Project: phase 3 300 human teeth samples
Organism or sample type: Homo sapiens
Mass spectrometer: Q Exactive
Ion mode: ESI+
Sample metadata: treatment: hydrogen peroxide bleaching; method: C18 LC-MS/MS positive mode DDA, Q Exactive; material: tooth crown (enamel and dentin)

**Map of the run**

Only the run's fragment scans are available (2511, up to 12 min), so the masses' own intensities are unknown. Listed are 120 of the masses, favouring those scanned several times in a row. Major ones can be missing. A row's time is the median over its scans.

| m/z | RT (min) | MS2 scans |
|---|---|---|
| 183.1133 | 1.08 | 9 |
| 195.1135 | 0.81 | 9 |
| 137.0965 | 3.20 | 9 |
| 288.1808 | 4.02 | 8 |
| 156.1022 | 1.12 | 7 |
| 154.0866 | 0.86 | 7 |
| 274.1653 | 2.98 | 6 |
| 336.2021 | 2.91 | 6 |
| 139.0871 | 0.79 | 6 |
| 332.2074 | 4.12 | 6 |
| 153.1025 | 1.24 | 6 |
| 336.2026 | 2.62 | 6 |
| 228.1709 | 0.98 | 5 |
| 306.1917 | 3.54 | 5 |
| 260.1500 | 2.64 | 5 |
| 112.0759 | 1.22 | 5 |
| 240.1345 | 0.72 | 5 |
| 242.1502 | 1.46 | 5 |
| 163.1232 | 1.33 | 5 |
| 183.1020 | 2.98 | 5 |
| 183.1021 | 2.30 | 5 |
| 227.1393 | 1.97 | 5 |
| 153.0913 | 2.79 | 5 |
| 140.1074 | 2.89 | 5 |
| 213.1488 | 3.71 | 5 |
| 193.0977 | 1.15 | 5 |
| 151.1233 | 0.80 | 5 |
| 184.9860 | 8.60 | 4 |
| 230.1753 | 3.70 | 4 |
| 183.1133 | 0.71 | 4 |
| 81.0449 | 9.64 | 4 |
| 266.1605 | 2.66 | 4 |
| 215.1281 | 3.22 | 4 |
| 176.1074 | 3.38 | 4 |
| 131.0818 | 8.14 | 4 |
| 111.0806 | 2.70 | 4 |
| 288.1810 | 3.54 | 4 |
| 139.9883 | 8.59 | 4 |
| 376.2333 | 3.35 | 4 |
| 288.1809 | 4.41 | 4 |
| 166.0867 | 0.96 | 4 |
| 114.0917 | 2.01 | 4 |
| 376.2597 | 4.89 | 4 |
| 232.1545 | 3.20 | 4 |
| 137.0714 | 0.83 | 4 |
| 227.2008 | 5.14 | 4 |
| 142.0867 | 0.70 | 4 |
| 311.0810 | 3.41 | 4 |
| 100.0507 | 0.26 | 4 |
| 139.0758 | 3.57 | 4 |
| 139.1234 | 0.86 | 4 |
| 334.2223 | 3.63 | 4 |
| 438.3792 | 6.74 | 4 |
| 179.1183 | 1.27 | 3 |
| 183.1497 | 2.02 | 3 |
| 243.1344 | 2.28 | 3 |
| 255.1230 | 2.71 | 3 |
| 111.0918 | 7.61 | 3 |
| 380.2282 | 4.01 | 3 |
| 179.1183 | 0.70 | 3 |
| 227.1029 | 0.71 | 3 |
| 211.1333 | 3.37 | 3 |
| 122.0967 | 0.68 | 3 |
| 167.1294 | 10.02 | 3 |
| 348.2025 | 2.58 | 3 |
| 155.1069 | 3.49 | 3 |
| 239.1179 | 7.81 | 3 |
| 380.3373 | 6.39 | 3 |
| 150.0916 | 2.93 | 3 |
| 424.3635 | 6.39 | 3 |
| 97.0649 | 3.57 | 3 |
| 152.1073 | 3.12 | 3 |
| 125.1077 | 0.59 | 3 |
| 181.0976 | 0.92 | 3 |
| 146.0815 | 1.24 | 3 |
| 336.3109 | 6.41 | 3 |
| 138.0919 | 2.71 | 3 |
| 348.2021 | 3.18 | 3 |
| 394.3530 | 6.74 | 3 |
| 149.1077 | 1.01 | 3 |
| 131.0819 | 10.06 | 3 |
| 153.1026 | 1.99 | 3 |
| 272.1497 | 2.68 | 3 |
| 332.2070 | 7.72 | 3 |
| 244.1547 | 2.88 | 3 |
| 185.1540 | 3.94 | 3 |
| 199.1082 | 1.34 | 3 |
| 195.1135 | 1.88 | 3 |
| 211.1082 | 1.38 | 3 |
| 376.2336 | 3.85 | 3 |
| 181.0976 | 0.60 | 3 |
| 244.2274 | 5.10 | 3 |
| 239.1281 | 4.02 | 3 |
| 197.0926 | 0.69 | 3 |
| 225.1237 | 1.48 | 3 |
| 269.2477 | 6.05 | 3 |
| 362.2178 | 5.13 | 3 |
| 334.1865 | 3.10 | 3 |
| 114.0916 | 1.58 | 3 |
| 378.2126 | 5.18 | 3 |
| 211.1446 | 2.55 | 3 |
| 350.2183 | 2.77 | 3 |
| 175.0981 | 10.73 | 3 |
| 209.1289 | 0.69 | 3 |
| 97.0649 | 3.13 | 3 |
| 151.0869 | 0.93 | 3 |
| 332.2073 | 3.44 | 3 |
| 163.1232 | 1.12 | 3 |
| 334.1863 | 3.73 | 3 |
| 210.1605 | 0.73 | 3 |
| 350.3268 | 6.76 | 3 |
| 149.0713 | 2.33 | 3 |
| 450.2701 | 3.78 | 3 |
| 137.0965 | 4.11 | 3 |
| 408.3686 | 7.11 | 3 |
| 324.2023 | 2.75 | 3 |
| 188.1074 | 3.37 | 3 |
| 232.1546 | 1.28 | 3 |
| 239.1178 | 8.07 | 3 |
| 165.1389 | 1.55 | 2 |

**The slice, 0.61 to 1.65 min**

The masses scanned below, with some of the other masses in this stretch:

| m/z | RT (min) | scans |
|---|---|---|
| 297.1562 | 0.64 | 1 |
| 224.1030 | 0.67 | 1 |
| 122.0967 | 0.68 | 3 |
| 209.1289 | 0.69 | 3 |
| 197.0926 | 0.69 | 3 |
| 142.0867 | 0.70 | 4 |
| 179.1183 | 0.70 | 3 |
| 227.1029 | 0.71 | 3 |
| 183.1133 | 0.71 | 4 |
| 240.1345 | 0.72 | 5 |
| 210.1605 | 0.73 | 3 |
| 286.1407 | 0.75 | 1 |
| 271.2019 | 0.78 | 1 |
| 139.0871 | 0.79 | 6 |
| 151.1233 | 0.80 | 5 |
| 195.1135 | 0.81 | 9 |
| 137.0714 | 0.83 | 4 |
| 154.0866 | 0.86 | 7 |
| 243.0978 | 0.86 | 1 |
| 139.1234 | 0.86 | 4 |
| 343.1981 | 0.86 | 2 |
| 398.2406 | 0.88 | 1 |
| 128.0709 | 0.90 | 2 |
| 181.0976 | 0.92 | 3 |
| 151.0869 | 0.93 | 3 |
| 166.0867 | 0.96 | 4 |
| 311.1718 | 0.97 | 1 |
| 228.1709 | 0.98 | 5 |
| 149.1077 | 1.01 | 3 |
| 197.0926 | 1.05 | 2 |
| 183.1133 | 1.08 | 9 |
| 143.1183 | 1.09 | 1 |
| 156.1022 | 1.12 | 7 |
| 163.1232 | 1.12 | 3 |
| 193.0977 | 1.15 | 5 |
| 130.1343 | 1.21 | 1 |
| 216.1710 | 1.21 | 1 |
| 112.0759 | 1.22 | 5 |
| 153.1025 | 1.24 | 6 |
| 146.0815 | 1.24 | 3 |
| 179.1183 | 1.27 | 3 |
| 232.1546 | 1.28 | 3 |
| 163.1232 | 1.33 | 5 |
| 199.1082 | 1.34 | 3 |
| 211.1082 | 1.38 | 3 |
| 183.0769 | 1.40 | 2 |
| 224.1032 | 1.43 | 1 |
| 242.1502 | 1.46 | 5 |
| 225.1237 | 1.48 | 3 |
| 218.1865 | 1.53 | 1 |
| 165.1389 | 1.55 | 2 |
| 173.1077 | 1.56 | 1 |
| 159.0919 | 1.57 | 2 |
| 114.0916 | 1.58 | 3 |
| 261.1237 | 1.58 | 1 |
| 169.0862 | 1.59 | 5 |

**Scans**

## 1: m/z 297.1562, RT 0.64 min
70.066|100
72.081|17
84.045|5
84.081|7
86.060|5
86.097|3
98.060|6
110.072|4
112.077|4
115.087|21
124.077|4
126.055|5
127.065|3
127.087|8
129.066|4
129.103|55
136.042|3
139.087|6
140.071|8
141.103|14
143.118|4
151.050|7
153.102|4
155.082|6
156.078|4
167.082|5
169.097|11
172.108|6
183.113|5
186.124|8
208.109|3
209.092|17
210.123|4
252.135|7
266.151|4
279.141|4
C13H21N4O4+; most likely C13H20N4O4 as [M+H]+. No structure assigned. Confidence 0.97.
Peak assignments:
- 252.135: C12H18N3O3+ (CH3NO lost)
- 209.092: C10H13N2O3+ (C3H8N2O lost)
- 186.124: C8H16N3O2+
- 183.113: C9H15N2O2+
- 172.108: C7H14N3O2+
- 169.097: C8H13N2O2+
- 167.082: C8H11N2O2+
- 156.078: C6H10N3O2+
- 155.082: C7H11N2O2+
- 151.050: C7H7N2O2+
- 141.103: C7H13N2O+
- 140.071: C7H10NO2+
- 139.087: C7H11N2O+
- 129.103: C6H13N2O+
- 127.087: C6H11N2O+
- 126.055: C6H8NO2+
- 115.087: C5H11N2O+
- 110.072: C5H8N3+
- 98.060: C5H8NO+
- 86.060: C4H8NO+
- 84.081: C5H10N+
- 84.045: C4H6NO+
- 72.081: C4H10N+
- 70.066: C4H8N+

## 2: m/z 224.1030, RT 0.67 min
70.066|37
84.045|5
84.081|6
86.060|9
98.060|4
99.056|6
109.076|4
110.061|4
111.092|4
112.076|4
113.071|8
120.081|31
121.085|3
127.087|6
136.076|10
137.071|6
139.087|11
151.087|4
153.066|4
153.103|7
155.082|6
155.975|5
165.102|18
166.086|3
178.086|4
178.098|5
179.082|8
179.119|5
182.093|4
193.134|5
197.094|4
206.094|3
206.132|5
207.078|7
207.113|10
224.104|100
The ion is C10H14N3O3+. Confidence 0.94.
Peak assignments:
- 224.104: C10H14N3O3+ (precursor)
- 207.078: C10H11N2O3+ (NH3 lost)
- 206.094: C10H12N3O2+ (H2O lost)
- 182.093: C8H12N3O2+ (C2H2O lost)
- 179.082: C9H11N2O2+ (CH3NO lost)
- 178.098: C9H12N3O+ (CH2O2 lost)
- 166.086: C9H12NO2+ (CH2N2O lost)
- 165.102: C9H13N2O+ (CHNO2 lost)
- 155.082: C7H11N2O2+ (C3H3NO lost)
- 153.103: C8H13N2O+ (C2HNO2 lost)
- 153.066: C7H9N2O2+ (C3H5NO lost)
- 151.087: C8H11N2O+ (C2H3NO2 lost)
- 139.087: C7H11N2O+ (C3H3NO2 lost)
- 137.071: C7H9N2O+ (C3H5NO2 lost)
- 136.076: C8H10NO+ (C2H4N2O2 lost)
- 127.087: C6H11N2O+ (C4H3NO2 lost)
- 120.081: C8H10N+
- 113.071: C5H9N2O+
- 112.076: C6H10NO+
- 111.092: C6H11N2+
- 110.061: C6H8NO+
- 109.076: C6H9N2+
- 99.056: C4H7N2O+
- 98.060: C5H8NO+
- 86.060: C4H8NO+
- 84.081: C5H10N+
- 84.045: C4H6NO+
- 70.066: C4H8N+

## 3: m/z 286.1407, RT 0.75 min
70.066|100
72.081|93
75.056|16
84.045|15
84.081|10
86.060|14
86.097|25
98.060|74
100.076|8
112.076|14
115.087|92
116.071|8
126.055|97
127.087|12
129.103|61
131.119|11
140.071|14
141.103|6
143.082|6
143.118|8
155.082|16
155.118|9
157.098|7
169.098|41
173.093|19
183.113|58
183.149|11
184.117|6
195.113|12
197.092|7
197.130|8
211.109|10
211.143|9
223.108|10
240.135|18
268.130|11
C12H20N3O5+; most likely C12H19N3O5 as [M+H]+. No structure assigned. Confidence 0.95.
Peak assignments:
- 268.130: C12H18N3O4+ (H2O lost)
- 240.135: C11H18N3O3+ (CH2O2 lost)
- 223.108: C11H15N2O3+ (CH5NO2 lost)
- 211.109: C10H15N2O3+ (C2H5NO2 lost)
- 197.130: C10H17N2O2+ (C2H3NO3 lost)
- 197.092: C9H13N2O3+ (C3H7NO2 lost)
- 195.113: C10H15N2O2+ (C2H5NO3 lost)
- 183.149: C10H19N2O+
- 183.113: C9H15N2O2+
- 173.093: C7H13N2O3+
- 169.098: C8H13N2O2+
- 157.098: C7H13N2O2+
- 155.118: C8H15N2O+
- 155.082: C7H11N2O2+
- 143.118: C7H15N2O+
- 143.082: C6H11N2O2+
- 141.103: C7H13N2O+
- 140.071: C7H10NO2+
- 131.119: C6H15N2O+
- 129.103: C6H13N2O+
- 127.087: C6H11N2O+
- 126.055: C6H8NO2+
- 116.071: C5H10NO2+
- 115.087: C5H11N2O+
- 112.076: C6H10NO+
- 100.076: C5H10NO+
- 98.060: C5H8NO+
- 86.097: C5H12N+
- 86.060: C4H8NO+
- 84.081: C5H10N+
- 84.045: C4H6NO+
- 75.056: C2H7N2O+
- 72.081: C4H10N+
- 70.066: C4H8N+

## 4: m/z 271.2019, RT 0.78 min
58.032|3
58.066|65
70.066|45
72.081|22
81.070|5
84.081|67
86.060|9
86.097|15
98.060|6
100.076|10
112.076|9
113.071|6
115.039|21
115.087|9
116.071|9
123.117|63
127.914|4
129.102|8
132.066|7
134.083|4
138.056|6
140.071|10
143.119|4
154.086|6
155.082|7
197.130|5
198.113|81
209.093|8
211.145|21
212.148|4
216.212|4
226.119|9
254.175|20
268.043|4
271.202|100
C14H27N2O3+; most likely C14H26N2O3 as [M+H]+. No structure assigned. Confidence 0.96.
Structure candidates for C14H26N2O3 [M+H]+, most likely first:
- COC(=O)CCC(=O)NC1CC(C)(C)NC(C)(C)C1 0.19
- CC1(C)CC(NC(=O)CCCC(=O)O)CC(C)(C)N1 0.13
- other 0.68
Peak assignments:
- 271.202: C14H27N2O3+ (precursor)
- 254.175: C14H24NO3+ (NH3 lost)
- 211.145: C11H19N2O2+ (C3H8O lost)
- 198.113: C10H16NO3+ (C4H11N lost)
- 197.130: C10H17N2O2+ (C4H10O lost)
- 155.082: C7H11N2O2+
- 154.086: C8H12NO2+
- 143.119: C7H15N2O+
- 140.071: C7H10NO2+
- 138.056: C7H8NO2+
- 132.066: C5H10NO3+
- 129.102: C6H13N2O+
- 123.117: C9H15+
- 116.071: C5H10NO2+
- 115.087: C5H11N2O+
- 115.039: C5H7O3+
- 113.071: C5H9N2O+
- 112.076: C6H10NO+
- 100.076: C5H10NO+
- 98.060: C5H8NO+
- 86.097: C5H12N+
- 86.060: C4H8NO+
- 84.081: C5H10N+
- 81.070: C6H9+
- 72.081: C4H10N+
- 70.066: C4H8N+
- 58.066: C3H8N+

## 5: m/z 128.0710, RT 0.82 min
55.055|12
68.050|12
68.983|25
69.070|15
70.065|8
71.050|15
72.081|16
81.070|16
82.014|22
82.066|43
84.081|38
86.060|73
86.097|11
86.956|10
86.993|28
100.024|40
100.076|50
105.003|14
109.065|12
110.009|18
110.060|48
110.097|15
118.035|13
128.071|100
The ion is C6H10NO2+. Possibly formed in the source. Confidence 0.99.
Peak assignments:
- 128.071: C6H10NO2+ (precursor)
- 110.060: C6H8NO+ (H2O lost)
- 100.076: C5H10NO+ (CO lost)
- 86.060: C4H8NO+ (C2H2O lost)
- 84.081: C5H10N+ (CO2 lost)
- 82.066: C5H8N+ (CH2O2 lost)
- 72.081: C4H10N+ (C2O2 lost)
- 71.050: C4H7O+ (C2H3NO lost)
- 70.065: C4H8N+ (C2H2O2 lost)
- 69.070: C5H9+ (CHNO2 lost)
- 68.050: C4H6N+ (C2H4O2 lost)
- 55.055: C4H7+ (C2H3NO2 lost)

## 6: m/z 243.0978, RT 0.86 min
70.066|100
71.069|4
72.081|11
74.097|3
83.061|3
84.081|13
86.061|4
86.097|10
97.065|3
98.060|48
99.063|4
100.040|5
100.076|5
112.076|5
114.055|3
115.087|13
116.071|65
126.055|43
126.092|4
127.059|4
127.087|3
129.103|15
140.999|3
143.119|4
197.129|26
C10H15N2O5+; most likely C10H14N2O5 as [M+H]+. No structure assigned. Confidence 0.99. Class: Carboxylic acids and derivatives.
Peak assignments:
- 129.103: C6H13N2O+
- 126.092: C7H12NO+
- 126.055: C6H8NO2+
- 116.071: C5H10NO2+
- 115.087: C5H11N2O+
- 112.076: C6H10NO+
- 100.076: C5H10NO+
- 100.040: C4H6NO2+
- 98.060: C5H8NO+
- 86.097: C5H12N+
- 86.061: C4H8NO+
- 84.081: C5H10N+
- 72.081: C4H10N+
- 70.066: C4H8N+

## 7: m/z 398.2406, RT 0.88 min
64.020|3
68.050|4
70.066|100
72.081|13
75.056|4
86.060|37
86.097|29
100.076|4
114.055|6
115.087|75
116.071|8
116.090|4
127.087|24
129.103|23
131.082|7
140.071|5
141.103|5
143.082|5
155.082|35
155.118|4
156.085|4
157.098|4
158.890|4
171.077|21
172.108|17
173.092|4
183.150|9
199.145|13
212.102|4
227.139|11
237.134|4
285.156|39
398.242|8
C18H32N5O5+; most likely C18H31N5O5 as [M+H]+. No structure assigned. Confidence 0.92.
Peak assignments:
- 398.242: C18H32N5O5+ (precursor)
- 285.156: C12H21N4O4+
- 227.139: C11H19N2O3+
- 199.145: C10H19N2O2+
- 183.150: C10H19N2O+
- 173.092: C7H13N2O3+
- 172.108: C7H14N3O2+
- 171.077: C7H11N2O3+
- 157.098: C7H13N2O2+
- 155.118: C8H15N2O+
- 155.082: C7H11N2O2+
- 143.082: C6H11N2O2+
- 141.103: C7H13N2O+
- 140.071: C7H10NO2+
- 131.082: C5H11N2O2+
- 129.103: C6H13N2O+
- 127.087: C6H11N2O+
- 116.071: C5H10NO2+
- 115.087: C5H11N2O+
- 114.055: C5H8NO2+
- 86.097: C5H12N+
- 86.060: C4H8NO+
- 75.056: C2H7N2O+
- 72.081: C4H10N+
- 70.066: C4H8N+
- 68.050: C4H6N+

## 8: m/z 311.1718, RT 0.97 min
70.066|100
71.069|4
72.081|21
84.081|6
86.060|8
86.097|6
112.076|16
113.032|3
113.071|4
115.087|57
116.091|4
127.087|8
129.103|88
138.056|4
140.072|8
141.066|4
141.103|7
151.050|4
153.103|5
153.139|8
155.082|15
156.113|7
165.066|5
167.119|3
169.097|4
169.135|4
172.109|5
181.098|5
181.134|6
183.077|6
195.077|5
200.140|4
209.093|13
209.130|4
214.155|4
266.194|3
C14H23N4O4+; most likely C14H22N4O4 as [M+H]+. No structure assigned. Confidence 0.97.
Peak assignments:
- 209.130: C11H17N2O2+
- 209.093: C10H13N2O3+
- 200.140: C9H18N3O2+
- 195.077: C9H11N2O3+
- 183.077: C8H11N2O3+
- 181.134: C10H17N2O+
- 181.098: C9H13N2O2+
- 172.109: C7H14N3O2+
- 165.066: C8H9N2O2+
- 156.113: C7H14N3O+
- 155.082: C7H11N2O2+
- 153.139: C9H17N2+
- 153.103: C8H13N2O+
- 141.103: C7H13N2O+
- 140.072: C7H10NO2+
- 129.103: C6H13N2O+
- 127.087: C6H11N2O+
- 115.087: C5H11N2O+
- 112.076: C6H10NO+
- 86.097: C5H12N+
- 86.060: C4H8NO+
- 84.081: C5H10N+
- 72.081: C4H10N+
- 70.066: C4H8N+

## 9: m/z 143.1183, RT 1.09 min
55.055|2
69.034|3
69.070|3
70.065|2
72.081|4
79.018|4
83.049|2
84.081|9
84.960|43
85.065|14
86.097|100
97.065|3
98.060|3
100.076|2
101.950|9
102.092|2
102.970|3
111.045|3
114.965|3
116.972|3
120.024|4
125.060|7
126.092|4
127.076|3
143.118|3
The ion is C7H15N2O+. Possibly formed in the source. Confidence 0.96.
Peak assignments:
- 143.118: C7H15N2O+ (precursor)
- 126.092: C7H12NO+ (NH3 lost)
- 86.097: C5H12N+ (C2H3NO lost)
- 85.065: C5H9O+ (C2H6N2 lost)
- 84.081: C5H10N+ (C2H5NO lost)

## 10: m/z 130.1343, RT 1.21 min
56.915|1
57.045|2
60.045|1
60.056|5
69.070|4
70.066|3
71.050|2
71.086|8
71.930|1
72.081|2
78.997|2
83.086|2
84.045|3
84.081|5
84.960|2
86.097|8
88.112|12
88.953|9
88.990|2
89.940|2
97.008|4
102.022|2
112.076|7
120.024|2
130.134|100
C6H16N3+; most likely C6H15N3 as [M+H]+. No structure assigned. Confidence 0.90.
Peak assignments:
- 130.134: C6H16N3+ (precursor)
- 88.112: C5H14N+ (CH2N2 lost)
- 86.097: C5H12N+ (CH4N2 lost)
- 84.081: C5H10N+ (CH6N2 lost)
- 72.081: C4H10N+ (C2H6N2 lost)
- 71.086: C5H11+ (CH5N3 lost)
- 70.066: C4H8N+ (C2H8N2 lost)
- 69.070: C5H9+ (CH7N3 lost)
- 57.045: C2H5N2+ (C4H11N lost)

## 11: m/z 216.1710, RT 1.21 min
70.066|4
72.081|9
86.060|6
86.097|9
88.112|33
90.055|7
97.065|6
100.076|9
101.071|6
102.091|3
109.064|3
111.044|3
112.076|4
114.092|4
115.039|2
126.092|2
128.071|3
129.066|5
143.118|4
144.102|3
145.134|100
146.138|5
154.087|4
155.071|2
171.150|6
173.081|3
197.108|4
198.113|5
C10H22N3O2+; most likely C10H21N3O2 as [M+H]+. No structure assigned. Confidence 0.97. Class: Carboxylic acids and derivatives.
Peak assignments:
- 171.150: C9H19N2O+ (CH3NO lost)
- 145.134: C7H17N2O+ (C3H5NO lost)
- 129.066: C5H9N2O2+ (C5H13N lost)
- 112.076: C6H10NO+
- 101.071: C4H9N2O+
- 100.076: C5H10NO+
- 97.065: C6H9O+
- 90.055: C3H8NO2+
- 88.112: C5H14N+
- 86.097: C5H12N+
- 86.060: C4H8NO+
- 72.081: C4H10N+

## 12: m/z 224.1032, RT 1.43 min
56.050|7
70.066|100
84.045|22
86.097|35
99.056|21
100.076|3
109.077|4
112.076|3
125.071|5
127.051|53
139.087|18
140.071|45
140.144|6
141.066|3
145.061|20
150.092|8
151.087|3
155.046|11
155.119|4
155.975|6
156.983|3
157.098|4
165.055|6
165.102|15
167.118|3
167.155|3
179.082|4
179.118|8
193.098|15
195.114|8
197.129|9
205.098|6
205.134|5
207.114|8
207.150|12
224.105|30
The ion is C10H14N3O3+. Confidence 0.91.
Peak assignments:
- 224.105: C10H14N3O3+ (precursor)
- 165.102: C9H13N2O+ (CHNO2 lost)
- 165.055: C9H9O3+ (CH5N3 lost)
- 157.098: C7H13N2O2+ (C3HNO lost)
- 155.046: C6H7N2O3+ (C4H7N lost)
- 150.092: C9H12NO+ (CH2N2O2 lost)
- 145.061: C5H9N2O3+ (C5H5N lost)
- 140.071: C7H10NO2+ (C3H4N2O lost)
- 139.087: C7H11N2O+ (C3H3NO2 lost)
- 127.051: C5H7N2O2+ (C5H7NO lost)
- 125.071: C6H9N2O+ (C4H5NO2 lost)
- 109.077: C6H9N2+
- 99.056: C4H7N2O+
- 84.045: C4H6NO+
- 70.066: C4H8N+
- 56.050: C3H6N+

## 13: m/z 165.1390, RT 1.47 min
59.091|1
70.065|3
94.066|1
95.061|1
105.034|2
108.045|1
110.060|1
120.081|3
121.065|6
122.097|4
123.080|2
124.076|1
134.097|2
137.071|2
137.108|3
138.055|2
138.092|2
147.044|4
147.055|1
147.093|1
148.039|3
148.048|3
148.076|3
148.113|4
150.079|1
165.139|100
Tentative composition C10H17N2+.

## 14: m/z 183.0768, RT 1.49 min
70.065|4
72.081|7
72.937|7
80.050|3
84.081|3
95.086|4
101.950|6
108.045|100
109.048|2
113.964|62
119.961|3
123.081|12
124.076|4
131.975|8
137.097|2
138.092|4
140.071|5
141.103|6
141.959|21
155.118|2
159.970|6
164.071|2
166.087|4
C8H11N2O3+; most likely C8H10N2O3 as [M+H]+. No structure assigned. Confidence 0.87.
Peak assignments:
- 140.071: C7H10NO2+ (HNCO lost)
- 108.045: C6H6NO+ (C2H5NO2 lost)

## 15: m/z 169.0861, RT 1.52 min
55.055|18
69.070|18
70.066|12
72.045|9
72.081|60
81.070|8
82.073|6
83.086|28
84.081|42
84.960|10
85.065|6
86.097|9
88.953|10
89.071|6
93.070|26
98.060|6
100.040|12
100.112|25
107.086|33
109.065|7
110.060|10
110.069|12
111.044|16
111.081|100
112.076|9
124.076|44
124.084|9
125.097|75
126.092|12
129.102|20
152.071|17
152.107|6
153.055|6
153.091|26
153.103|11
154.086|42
Precursor loses CO2 to 125.097, C3H2O3 to 83.086. Small ions: 153.055 C8H9O3+, 125.097 C8H13O+, 124.076 C7H10NO+, 112.076 C6H10NO+, 111.081 C7H11O+, 111.044 C6H7O2+, 110.060 C6H8NO+, 109.065 C7H9O+, 107.086 C8H11+, 100.040 C4H6NO2+, 98.060 C5H8NO+, 93.070 C7H9+, 89.071 C3H9N2O+, 85.065 C5H9O+, 83.086 C6H11+, 81.070 C6H9+, 69.070 C5H9+, 55.055 C4H7+. No confident formula. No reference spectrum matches.

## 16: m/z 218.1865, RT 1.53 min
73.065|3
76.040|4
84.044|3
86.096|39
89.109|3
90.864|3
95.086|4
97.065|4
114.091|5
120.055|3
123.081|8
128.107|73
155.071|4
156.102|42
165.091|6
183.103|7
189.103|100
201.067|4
Tentative composition C10H24N3O2+. Some main peaks are unassigned, so the spectrum may be mixed.

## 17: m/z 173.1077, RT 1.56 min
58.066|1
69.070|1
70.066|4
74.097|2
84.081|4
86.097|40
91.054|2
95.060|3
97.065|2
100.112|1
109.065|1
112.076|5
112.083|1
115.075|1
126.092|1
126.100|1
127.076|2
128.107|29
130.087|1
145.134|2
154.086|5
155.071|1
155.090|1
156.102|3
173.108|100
Tentative composition C11H13N2+.

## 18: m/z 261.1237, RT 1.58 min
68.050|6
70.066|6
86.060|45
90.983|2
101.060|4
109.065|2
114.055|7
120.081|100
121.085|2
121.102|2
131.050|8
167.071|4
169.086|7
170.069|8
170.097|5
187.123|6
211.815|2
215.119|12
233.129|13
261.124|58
Likely cyclo(-L-Phe-D-6-Hyp), O=C1C(Cc2ccccc2)N=C(O)C2(O)CCCN12 or a close isomer (C14H16N2O3, [M+H]+). Confidence 0.72. Class: Carboxylic acids and derivatives.
Peak assignments:
- 261.124: C14H17N2O3+ (precursor)
- 233.129: C13H17N2O2+ (CO lost)
- 215.119: C13H15N2O+ (CH2O2 lost)
- 187.123: C12H15N2+ (C2H2O3 lost)
- 170.097: C12H12N+ (C2H5NO3 lost)
- 169.086: C9H13O3+ (C5H4N2 lost)
- 167.071: C9H11O3+ (C5H6N2 lost)
- 131.050: C9H7O+
- 120.081: C8H10N+
- 114.055: C5H8NO2+
- 101.060: C5H9O2+
- 86.060: C4H8NO+
- 70.066: C4H8N+
- 68.050: C4H6N+

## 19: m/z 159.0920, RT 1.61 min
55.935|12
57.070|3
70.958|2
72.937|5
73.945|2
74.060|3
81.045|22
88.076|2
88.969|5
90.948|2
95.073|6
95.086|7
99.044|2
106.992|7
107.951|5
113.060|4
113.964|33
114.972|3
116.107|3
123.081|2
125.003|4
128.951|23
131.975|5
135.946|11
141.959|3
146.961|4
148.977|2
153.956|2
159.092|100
C10H11N2+; most likely C10H10N2 as [M+H]+. No structure assigned.

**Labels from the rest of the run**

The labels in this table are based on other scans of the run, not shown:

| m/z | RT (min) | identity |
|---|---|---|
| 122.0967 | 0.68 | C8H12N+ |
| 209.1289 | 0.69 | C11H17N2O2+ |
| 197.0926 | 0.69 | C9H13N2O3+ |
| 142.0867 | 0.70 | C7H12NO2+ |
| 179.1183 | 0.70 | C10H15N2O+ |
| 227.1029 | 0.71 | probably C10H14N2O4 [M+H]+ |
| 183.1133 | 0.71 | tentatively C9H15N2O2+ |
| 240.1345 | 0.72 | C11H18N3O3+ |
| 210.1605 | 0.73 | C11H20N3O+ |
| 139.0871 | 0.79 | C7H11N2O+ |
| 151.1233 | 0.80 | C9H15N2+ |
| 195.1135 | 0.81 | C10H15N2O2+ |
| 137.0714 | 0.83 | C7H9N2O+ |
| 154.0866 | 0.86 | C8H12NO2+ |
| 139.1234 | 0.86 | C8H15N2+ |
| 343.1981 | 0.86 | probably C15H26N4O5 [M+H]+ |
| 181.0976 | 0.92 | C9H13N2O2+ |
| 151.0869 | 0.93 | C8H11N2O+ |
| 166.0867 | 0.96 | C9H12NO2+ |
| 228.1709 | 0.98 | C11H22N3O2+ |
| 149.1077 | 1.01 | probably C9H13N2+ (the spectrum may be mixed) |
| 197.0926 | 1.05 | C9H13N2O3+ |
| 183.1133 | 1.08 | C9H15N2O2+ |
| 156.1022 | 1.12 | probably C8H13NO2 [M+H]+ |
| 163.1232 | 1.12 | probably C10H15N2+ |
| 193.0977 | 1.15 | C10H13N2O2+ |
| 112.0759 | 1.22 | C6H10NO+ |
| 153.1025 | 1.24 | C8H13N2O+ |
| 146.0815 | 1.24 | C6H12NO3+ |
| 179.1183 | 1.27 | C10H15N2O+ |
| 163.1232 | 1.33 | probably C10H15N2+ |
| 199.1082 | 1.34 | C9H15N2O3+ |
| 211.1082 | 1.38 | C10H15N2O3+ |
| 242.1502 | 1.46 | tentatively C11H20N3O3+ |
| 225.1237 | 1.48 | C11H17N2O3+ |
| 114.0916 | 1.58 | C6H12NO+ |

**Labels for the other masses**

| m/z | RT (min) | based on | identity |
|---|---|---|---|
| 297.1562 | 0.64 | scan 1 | probably C13H20N4O4 [M+H]+ |
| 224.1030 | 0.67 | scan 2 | C10H14N3O3+ |
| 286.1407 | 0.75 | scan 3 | probably C12H19N3O5 [M+H]+ |
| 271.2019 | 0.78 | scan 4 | probably C14H26N2O3 [M+H]+ |
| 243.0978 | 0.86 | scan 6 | probably C10H14N2O5 [M+H]+ |
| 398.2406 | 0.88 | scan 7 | probably C18H31N5O5 [M+H]+ |
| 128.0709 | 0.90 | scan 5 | C6H10NO2+ |
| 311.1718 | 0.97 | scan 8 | probably C14H22N4O4 [M+H]+ |
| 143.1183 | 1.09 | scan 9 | C7H15N2O+ |
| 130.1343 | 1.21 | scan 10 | probably C6H15N3 [M+H]+ |
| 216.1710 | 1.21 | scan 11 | probably C10H21N3O2 [M+H]+ |
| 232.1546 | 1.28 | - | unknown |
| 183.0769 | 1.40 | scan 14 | probably C8H10N2O3 [M+H]+ |
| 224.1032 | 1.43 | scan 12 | C10H14N3O3+ |
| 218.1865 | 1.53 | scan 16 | tentatively C10H24N3O2+ (the spectrum may be mixed) |
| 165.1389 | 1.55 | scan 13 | tentatively C10H17N2+ |
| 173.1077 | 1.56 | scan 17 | tentatively C11H13N2+ |
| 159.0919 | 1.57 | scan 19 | probably C10H10N2 [M+H]+ |
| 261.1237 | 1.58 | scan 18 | likely cyclo(-L-Phe-D-6-Hyp) or an isomer, C14H16N2O3 [M+H]+ |
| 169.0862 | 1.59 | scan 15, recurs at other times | unknown (perhaps background, or a peak's tail) |